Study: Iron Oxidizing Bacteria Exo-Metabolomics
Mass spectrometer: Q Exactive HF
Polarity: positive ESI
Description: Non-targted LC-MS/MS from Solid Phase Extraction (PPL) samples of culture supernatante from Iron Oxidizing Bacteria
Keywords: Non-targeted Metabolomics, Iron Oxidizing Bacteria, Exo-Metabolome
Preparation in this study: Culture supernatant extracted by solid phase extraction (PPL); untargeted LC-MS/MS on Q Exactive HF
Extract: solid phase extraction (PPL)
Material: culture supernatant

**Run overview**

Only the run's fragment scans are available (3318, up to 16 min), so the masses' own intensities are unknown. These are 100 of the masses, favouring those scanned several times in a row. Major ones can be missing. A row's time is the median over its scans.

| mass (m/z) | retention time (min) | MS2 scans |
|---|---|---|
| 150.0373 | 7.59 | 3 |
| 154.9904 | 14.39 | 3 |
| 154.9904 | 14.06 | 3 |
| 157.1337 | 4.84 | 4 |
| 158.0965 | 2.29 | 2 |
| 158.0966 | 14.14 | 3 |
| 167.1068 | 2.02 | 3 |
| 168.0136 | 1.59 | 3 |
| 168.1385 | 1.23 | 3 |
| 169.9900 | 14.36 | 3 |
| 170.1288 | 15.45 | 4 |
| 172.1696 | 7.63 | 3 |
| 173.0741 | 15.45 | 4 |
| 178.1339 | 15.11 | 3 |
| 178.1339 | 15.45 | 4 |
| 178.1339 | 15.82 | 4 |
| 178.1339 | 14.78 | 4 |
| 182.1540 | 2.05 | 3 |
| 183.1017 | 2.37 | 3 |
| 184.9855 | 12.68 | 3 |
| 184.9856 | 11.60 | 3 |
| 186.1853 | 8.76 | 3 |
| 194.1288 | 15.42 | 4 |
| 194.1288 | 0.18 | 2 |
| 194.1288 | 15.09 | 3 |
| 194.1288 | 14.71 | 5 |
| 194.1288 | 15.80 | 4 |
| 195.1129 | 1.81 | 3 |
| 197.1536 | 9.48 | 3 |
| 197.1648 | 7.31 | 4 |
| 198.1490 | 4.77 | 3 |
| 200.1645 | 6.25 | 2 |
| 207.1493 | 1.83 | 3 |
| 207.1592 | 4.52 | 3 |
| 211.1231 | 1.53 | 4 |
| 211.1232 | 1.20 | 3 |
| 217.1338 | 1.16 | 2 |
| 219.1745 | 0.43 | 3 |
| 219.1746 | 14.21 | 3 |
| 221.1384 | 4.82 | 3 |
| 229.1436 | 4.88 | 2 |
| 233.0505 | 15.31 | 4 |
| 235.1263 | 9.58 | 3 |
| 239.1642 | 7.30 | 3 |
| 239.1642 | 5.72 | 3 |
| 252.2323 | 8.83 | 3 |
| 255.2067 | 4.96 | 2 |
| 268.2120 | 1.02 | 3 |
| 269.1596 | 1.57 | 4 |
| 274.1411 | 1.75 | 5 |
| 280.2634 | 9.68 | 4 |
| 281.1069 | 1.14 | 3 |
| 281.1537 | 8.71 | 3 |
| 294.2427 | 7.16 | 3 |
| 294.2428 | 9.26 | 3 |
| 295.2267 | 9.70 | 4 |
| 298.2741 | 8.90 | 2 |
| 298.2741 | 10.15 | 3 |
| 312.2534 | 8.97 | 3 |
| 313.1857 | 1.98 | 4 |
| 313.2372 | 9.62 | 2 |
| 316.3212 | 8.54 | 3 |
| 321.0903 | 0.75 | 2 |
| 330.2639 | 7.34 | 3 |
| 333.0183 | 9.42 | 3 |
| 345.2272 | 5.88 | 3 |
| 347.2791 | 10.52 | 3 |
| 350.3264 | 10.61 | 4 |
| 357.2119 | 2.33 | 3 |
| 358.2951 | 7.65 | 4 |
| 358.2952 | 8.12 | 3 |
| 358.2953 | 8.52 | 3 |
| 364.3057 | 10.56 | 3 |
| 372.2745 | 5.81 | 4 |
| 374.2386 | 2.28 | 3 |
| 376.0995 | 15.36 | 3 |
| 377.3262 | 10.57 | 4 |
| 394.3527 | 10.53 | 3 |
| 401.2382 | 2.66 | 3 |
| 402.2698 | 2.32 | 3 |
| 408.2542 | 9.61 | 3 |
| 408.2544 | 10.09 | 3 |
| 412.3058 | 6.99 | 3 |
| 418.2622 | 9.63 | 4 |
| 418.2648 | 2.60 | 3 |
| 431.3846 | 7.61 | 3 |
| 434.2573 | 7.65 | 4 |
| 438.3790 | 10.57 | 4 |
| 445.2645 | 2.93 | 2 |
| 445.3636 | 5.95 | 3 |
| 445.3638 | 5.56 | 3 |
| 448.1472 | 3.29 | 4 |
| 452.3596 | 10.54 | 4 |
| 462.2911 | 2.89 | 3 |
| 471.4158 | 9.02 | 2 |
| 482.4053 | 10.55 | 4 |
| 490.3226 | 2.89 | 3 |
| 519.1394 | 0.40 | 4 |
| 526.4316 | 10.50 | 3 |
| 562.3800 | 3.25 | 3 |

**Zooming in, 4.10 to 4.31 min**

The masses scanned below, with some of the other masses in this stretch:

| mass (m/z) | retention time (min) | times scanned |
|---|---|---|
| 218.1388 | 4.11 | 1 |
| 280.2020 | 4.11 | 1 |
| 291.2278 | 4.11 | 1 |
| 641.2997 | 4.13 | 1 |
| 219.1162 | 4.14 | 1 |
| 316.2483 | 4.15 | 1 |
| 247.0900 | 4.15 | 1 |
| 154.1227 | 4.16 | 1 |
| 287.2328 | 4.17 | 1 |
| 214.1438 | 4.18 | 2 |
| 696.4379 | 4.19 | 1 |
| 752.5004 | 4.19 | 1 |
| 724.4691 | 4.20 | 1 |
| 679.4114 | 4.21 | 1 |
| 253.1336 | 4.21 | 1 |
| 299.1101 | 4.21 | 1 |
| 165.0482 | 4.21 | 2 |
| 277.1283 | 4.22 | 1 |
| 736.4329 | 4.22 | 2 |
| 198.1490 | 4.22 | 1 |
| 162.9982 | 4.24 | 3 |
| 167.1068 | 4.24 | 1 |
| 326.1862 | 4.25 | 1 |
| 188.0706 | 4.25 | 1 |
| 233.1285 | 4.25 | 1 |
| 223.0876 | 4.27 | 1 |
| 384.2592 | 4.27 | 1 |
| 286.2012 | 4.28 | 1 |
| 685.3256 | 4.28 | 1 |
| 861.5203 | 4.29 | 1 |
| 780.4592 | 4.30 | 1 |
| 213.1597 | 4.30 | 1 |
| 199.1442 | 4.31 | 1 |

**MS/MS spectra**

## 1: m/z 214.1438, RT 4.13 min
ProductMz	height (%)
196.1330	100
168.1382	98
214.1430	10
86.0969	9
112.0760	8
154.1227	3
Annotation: C11H20NO3+; most likely C11H19NO3 as [M+H]+. No structure assigned. Confidence 0.98.
Assigned peaks: 214.1430 precursor; 196.1330 C11H18NO2+ (loss of H2O); 168.1382 C10H18NO+ (loss of CH2O2); 112.0760 C6H10NO+; 86.0969 C5H12N+
Possible structures for C11H19NO3 [M+H]+ (probability): 6-oxo-6-piperidin-1-ylhexanoic acid, O=C(O)CCCCC(=O)N1CCCCC1 (in silico) (0.10); none of these (0.90)

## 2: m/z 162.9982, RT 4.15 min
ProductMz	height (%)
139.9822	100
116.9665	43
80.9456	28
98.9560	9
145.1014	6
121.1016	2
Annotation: Reads as inorganic or metal-containing ion. Confidence 0.80.

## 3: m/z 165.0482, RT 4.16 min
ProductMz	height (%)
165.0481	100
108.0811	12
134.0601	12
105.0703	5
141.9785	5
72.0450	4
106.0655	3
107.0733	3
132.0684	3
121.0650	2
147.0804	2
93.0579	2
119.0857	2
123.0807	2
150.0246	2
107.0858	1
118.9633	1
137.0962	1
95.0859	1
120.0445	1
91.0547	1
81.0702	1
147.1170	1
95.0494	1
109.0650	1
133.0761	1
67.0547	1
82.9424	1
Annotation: Best ion formula, uncertain: C8H9N2S+. This spectrum alone may not be enough to confirm it.

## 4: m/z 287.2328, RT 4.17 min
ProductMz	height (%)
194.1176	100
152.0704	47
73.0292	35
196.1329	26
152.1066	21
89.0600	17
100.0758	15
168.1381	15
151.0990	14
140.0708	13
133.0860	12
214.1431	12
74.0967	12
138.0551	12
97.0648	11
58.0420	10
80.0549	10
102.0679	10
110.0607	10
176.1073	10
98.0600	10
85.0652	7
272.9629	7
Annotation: Small ions: 133.0860 C6H13O3+, 100.0758 C5H10NO+, 98.0600 C5H8NO+, 97.0648 C6H9O+, 89.0600 C4H9O2+, 85.0652 C5H9O+, 74.0967 C4H12N+. Possible markers: 89.0600 (polyethylene glycol unit).

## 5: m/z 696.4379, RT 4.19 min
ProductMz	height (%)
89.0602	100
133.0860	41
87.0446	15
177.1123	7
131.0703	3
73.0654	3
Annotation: Likely HO-PEG15-OH, OCCOCCOCCOCCOCCOCCOCCOCCOCCOCCOCCOCCOCCOCCOCCO (C30H62O16, [M+NH4]+). Confidence 0.71.
Assigned peaks: 177.1123 C8H17O4+ (piece *CCOCCOCCOCCO); 133.0860 C6H13O3+ (piece *CCOCCOCCO); 89.0602 C4H9O2+ (piece *CCOCCO); 87.0446 C4H7O2+
Possible structures for C30H62O16 [M+NH4]+ (probability): HO-PEG15-OH, OCCOCCOCCOCCOCCOCCOCCOCCOCCOCCOCCOCCOCCOCCOCCO (0.71); none of these (0.29)

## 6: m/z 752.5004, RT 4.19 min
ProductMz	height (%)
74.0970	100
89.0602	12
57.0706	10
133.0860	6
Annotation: Small ions: 133.0860 C6H13O3+, 89.0602 C4H9O2+, 74.0970 C4H12N+, 57.0706 C4H9+. Ranked ion formulas (unconfirmed): C45H71NO6P+, score 0.20.

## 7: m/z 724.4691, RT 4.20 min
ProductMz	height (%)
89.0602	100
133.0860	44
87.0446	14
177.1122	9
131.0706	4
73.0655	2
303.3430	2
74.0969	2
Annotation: Best ion formula, uncertain: C32H70NO16+. Confidence 0.59.
Assigned peaks: 177.1122 C8H17O4+; 133.0860 C6H13O3+; 89.0602 C4H9O2+; 87.0446 C4H7O2+
Possible structures for C32H66O16 [M+NH4]+ (probability): OCCOCCOCCOCCOCCOCCOCCOCCCCOCCOCCOCCOCCOCCOCCOCCO (in silico) (0.11); CCOCCOCCOCCOCCOCCOCCOCCOCCOCCOCCOCCOCCOCCOCCOCCO (0.04); none of these (0.85)

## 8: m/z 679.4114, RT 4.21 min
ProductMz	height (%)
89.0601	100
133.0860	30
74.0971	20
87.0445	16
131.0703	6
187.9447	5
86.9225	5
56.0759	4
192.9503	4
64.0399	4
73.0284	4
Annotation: Appears at about the same time as scan 5, and the two masses fit one molecule, C30H62O16, as [M+NH4]+ there and [M+H]+ here. Likely HO-PEG15-OH, OCCOCCOCCOCCOCCOCCOCCOCCOCCOCCOCCOCCOCCOCCOCCO (C30H62O16, [M+H]+). Confidence 0.83.
Assigned peaks: 133.0860 C6H13O3+ (piece *CCOCCOCCO); 131.0703 C6H11O3+; 89.0601 C4H9O2+ (piece *CCOCCO); 87.0445 C4H7O2+
Possible structures for C30H62O16 [M+H]+ (probability): HO-PEG15-OH, OCCOCCOCCOCCOCCOCCOCCOCCOCCOCCOCCOCCOCCOCCOCCO (0.83); none of these (0.17)

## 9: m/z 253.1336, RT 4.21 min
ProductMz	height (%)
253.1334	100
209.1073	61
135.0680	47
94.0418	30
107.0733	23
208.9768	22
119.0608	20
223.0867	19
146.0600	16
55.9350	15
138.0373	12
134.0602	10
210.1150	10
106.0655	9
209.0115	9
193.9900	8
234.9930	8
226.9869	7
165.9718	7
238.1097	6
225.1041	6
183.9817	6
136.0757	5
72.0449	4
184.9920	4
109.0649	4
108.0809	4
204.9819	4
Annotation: C16H17N2O+; most likely C16H16N2O as [M+H]+. No structure assigned. Confidence 0.81.
Assigned peaks: 253.1334 precursor; 223.0867 C14H11N2O+ (loss of C2H6); 210.1150 C14H14N2+•; 209.1073 C14H13N2+ (loss of C2H4O); 146.0600 C9H8NO+; 136.0757 C8H10NO+; 135.0680 C8H9NO+•; 134.0602 C8H8NO+; 119.0608 C7H7N2+; 109.0649 C7H9O+; 108.0809 C7H10N+; 107.0733 C7H9N+•; 106.0655 C7H8N+; 94.0418 C6H6O+•; 72.0449 C3H6NO+

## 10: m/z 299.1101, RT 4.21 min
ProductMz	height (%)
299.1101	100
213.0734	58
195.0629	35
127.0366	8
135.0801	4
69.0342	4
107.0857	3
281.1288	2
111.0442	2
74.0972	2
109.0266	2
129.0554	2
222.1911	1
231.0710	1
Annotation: [M+Na]+ of C12H20O7; best candidate, uncertain: 3R-[3R-(3R-Hydroxybutyryloxy)-butyryloxy)buteric acid, CC(O)CC(=O)OC(C)CC(=O)OC(C)CC(=O)O. Confidence 0.69.
Assigned peaks: 299.1101 precursor; 213.0734 C8H14NaO5+ (loss of C4H6O2); 195.0629 C8H12NaO4+; 135.0801 C9H11O+; 127.0366 C4H8NaO3+; 107.0857 C8H11+; 69.0342 C4H5O+
Possible structures for C12H20O7 [M+Na]+ (probability): 3R-[3R-(3R-Hydroxybutyryloxy)-butyryloxy)buteric acid, CC(O)CC(=O)OC(C)CC(=O)OC(C)CC(=O)O (0.69); none of these (0.31)

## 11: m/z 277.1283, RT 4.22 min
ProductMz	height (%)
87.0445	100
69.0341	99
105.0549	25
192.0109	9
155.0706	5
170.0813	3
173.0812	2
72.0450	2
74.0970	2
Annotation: Elutes with scan 10, and the two masses fit one molecule, C12H20O7, as [M+Na]+ there and [M+H]+ here. Likely 3R-[3R-(3R-Hydroxybutyryloxy)-butyryloxy)buteric acid, CC(O)CC(=O)OC(C)CC(=O)OC(C)CC(=O)O (C12H20O7, [M+H]+). Confidence 0.75. Class: Carboxylic acids and derivatives.
Assigned peaks: 155.0706 C8H11O3+; 105.0549 C4H9O3+; 87.0445 C4H7O2+; 69.0341 C4H5O+
Possible structures for C12H20O7 [M+H]+ (probability): 3R-[3R-(3R-Hydroxybutyryloxy)-butyryloxy)buteric acid, CC(O)CC(=O)OC(C)CC(=O)OC(C)CC(=O)O (0.75); none of these (0.25)

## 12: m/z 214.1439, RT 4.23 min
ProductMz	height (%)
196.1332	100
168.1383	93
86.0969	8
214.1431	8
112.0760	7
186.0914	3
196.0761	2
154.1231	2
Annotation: C11H20NO3+; most likely C11H19NO3 as [M+H]+. No structure assigned. Confidence 0.97.
Assigned peaks: 214.1431 precursor; 196.1332 C11H18NO2+ (loss of H2O); 168.1383 C10H18NO+ (loss of CH2O2); 112.0760 C6H10NO+; 86.0969 C5H12N+
Possible structures for C11H19NO3 [M+H]+ (probability): 6-oxo-6-piperidin-1-ylhexanoic acid, O=C(O)CCCCC(=O)N1CCCCC1 (in silico) (0.10); none of these (0.90)

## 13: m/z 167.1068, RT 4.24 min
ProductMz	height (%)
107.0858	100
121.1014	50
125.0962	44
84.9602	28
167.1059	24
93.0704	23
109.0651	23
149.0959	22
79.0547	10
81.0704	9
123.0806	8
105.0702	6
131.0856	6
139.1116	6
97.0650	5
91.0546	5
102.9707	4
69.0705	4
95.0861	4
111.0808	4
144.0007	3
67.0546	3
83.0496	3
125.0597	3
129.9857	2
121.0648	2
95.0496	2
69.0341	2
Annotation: Ion formula C10H15O2+; adduct and structure open. Confidence 1.00.
Assigned peaks: 167.1059 precursor; 149.0959 C10H13O+ (loss of H2O); 139.1116 C9H15O+ (loss of CO); 131.0856 C10H11+ (loss of 2 H2O); 125.0962 C8H13O+ (loss of C2H2O); 123.0806 C8H11O+ (loss of C2H4O); 121.1014 C9H13+ (loss of CH2O2); 109.0651 C7H9O+ (loss of C3H6O); 107.0858 C8H11+ (loss of C2H4O2); 105.0702 C8H9+ (loss of C2H6O2); 97.0650 C6H9O+ (loss of C4H6O); 93.0704 C7H9+ (loss of C3H6O2); 91.0546 C7H7+ (loss of C3H8O2); 81.0704 C6H9+ (loss of C4H6O2); 79.0547 C6H7+ (loss of C4H8O2)

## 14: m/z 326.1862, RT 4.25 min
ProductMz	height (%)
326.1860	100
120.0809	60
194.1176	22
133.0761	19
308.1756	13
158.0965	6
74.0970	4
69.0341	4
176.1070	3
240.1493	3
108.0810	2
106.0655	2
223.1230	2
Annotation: C19H24N3O2+; most likely C19H23N3O2 as [M+H]+. No structure assigned. Confidence 0.95.
Assigned peaks: 326.1860 precursor; 240.1493 C15H18N3+ (loss of C4H6O2); 194.1176 C11H16NO2+; 176.1070 C11H14NO+; 158.0965 C11H12N+; 133.0761 C8H9N2+; 120.0809 C8H10N+; 108.0810 C7H10N+; 74.0970 C4H12N+; 69.0341 C4H5O+

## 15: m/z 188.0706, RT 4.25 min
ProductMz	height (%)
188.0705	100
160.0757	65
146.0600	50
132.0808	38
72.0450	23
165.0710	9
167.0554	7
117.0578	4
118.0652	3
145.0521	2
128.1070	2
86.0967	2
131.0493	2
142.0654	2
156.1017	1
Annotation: Ion formula C11H10NO2+; adduct and structure open. May be an in-source fragment. Confidence 1.00.
Assigned peaks: 188.0705 precursor; 160.0757 C10H10NO+ (loss of CO); 146.0600 C9H8NO+ (loss of C2H2O); 132.0808 C9H10N+ (loss of C2O2); 72.0450 C3H6NO+

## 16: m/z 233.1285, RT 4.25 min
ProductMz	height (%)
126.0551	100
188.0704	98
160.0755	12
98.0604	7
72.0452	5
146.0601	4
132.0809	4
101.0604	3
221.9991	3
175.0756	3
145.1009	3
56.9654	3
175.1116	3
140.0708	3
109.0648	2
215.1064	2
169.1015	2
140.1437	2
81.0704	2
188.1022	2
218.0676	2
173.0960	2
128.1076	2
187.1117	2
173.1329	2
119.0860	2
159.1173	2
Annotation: C13H17N2O2+; most likely C13H16N2O2 as [M+H]+. No structure assigned. Confidence 0.94.
Assigned peaks: 188.0704 C11H10NO2+ (loss of C2H7N); 160.0755 C10H10NO+ (loss of C3H7NO); 146.0601 C9H8NO+ (loss of C4H9NO); 132.0809 C9H10N+; 126.0551 C6H8NO2+; 98.0604 C5H8NO+; 72.0452 C3H6NO+
Possible structures for C13H16N2O2 [M+H]+ (probability): Cc1ccc(NC(=O)C=CC(=O)N(C)C)cc1 (in silico) (0.10); none of these (0.90)

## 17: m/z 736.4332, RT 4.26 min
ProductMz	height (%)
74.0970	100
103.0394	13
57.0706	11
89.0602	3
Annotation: Best ion formula, uncertain: C32H66NO17+. This scan alone may not settle the call. Confidence 0.85.
Assigned peaks: 103.0394 C4H7O3+; 57.0706 C4H9+

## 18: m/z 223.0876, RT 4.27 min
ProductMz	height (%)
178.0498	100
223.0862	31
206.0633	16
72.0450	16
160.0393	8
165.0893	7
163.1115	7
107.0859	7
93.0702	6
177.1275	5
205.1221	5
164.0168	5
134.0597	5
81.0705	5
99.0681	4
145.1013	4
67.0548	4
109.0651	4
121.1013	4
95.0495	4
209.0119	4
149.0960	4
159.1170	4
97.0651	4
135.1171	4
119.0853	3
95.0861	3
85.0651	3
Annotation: Small ions: 107.0859 C8H11+, 93.0702 C7H9+, 72.0450 C3H6NO+.

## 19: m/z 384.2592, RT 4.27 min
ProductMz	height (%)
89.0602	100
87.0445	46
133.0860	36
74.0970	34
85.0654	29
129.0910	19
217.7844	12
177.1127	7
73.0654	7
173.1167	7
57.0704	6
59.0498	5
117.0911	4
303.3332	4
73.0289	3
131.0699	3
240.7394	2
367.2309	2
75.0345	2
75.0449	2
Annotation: Ion formula C17H38NO8+; adduct and structure open. Confidence 1.00.
Assigned peaks: 177.1127 C8H17O4+; 133.0860 C6H13O3+; 129.0910 C7H13O2+; 89.0602 C4H9O2+; 87.0445 C4H7O2+; 85.0654 C5H9O+; 73.0654 C4H9O+; 59.0498 C3H7O+; 57.0704 C4H9+

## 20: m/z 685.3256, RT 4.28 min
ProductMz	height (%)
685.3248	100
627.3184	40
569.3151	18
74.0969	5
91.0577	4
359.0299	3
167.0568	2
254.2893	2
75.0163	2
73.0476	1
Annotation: Small ions: 167.0568 C6H7N4O2+, 74.0969 C4H12N+.

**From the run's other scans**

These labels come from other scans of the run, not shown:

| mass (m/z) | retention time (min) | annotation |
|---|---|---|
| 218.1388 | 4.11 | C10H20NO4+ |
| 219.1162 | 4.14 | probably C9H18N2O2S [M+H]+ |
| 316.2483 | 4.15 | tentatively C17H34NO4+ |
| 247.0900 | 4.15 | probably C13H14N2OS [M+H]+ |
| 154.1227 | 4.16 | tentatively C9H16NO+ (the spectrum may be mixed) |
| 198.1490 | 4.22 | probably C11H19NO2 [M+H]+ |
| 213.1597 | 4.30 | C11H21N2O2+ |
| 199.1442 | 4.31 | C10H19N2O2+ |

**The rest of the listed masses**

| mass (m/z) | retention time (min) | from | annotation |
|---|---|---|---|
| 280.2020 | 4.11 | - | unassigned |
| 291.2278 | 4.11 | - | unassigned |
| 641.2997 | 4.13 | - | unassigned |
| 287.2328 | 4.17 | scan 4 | unassigned |
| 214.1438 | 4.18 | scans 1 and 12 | probably C11H19NO3 [M+H]+ |
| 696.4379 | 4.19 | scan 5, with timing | probably [M+NH4]+ of the molecule that gives 679.4114 (likely HO-PEG15-OH), usually a lab contaminant |
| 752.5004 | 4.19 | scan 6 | unassigned |
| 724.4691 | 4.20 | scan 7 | tentatively C32H70NO16+ |
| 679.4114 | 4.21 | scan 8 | likely HO-PEG15-OH, C30H62O16 [M+H]+, usually a lab contaminant |
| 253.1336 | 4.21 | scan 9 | probably C16H16N2O [M+H]+ |
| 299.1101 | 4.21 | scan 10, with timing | probably [M+Na]+ of the molecule that gives 277.1283 (C12H20O7) |
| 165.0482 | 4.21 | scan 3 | tentatively C8H9N2S+ |
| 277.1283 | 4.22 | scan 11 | likely 3R-[3R-(3R-Hydroxybutyryloxy)-butyryloxy)buteric acid, C12H20O7 [M+H]+ |
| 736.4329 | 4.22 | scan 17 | tentatively C32H66NO17+, in a PEG-type series, so probably a contaminant |
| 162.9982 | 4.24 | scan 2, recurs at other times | probably an inorganic or metal-containing ion (perhaps background, or a peak's tail) |
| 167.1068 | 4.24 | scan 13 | C10H15O2+ |
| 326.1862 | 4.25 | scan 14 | probably C19H23N3O2 [M+H]+ |
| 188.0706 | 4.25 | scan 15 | C11H10NO2+ |
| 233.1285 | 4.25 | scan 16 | probably C13H16N2O2 [M+H]+ |
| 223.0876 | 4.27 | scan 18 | unassigned |
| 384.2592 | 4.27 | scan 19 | C17H38NO8+ |
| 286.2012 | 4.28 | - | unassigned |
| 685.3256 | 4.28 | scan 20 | unassigned |
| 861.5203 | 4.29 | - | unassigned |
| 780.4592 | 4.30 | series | probably a PEG-type polymer or detergent, in a series 44.026 Da apart in neutral mass |

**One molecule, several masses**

- At 4.21 min, 2 masses probably come from one molecule, likely HO-PEG15-OH (C30H62O16), usually a lab contaminant: 679.4114 [M+H]+ and 696.4379 [M+NH4]+.
- At 4.22 min, 2 masses probably come from one molecule, likely 3R-[3R-(3R-Hydroxybutyryloxy)-butyryloxy)buteric acid (C12H20O7): 277.1283 [M+H]+ and 299.1101 [M+Na]+.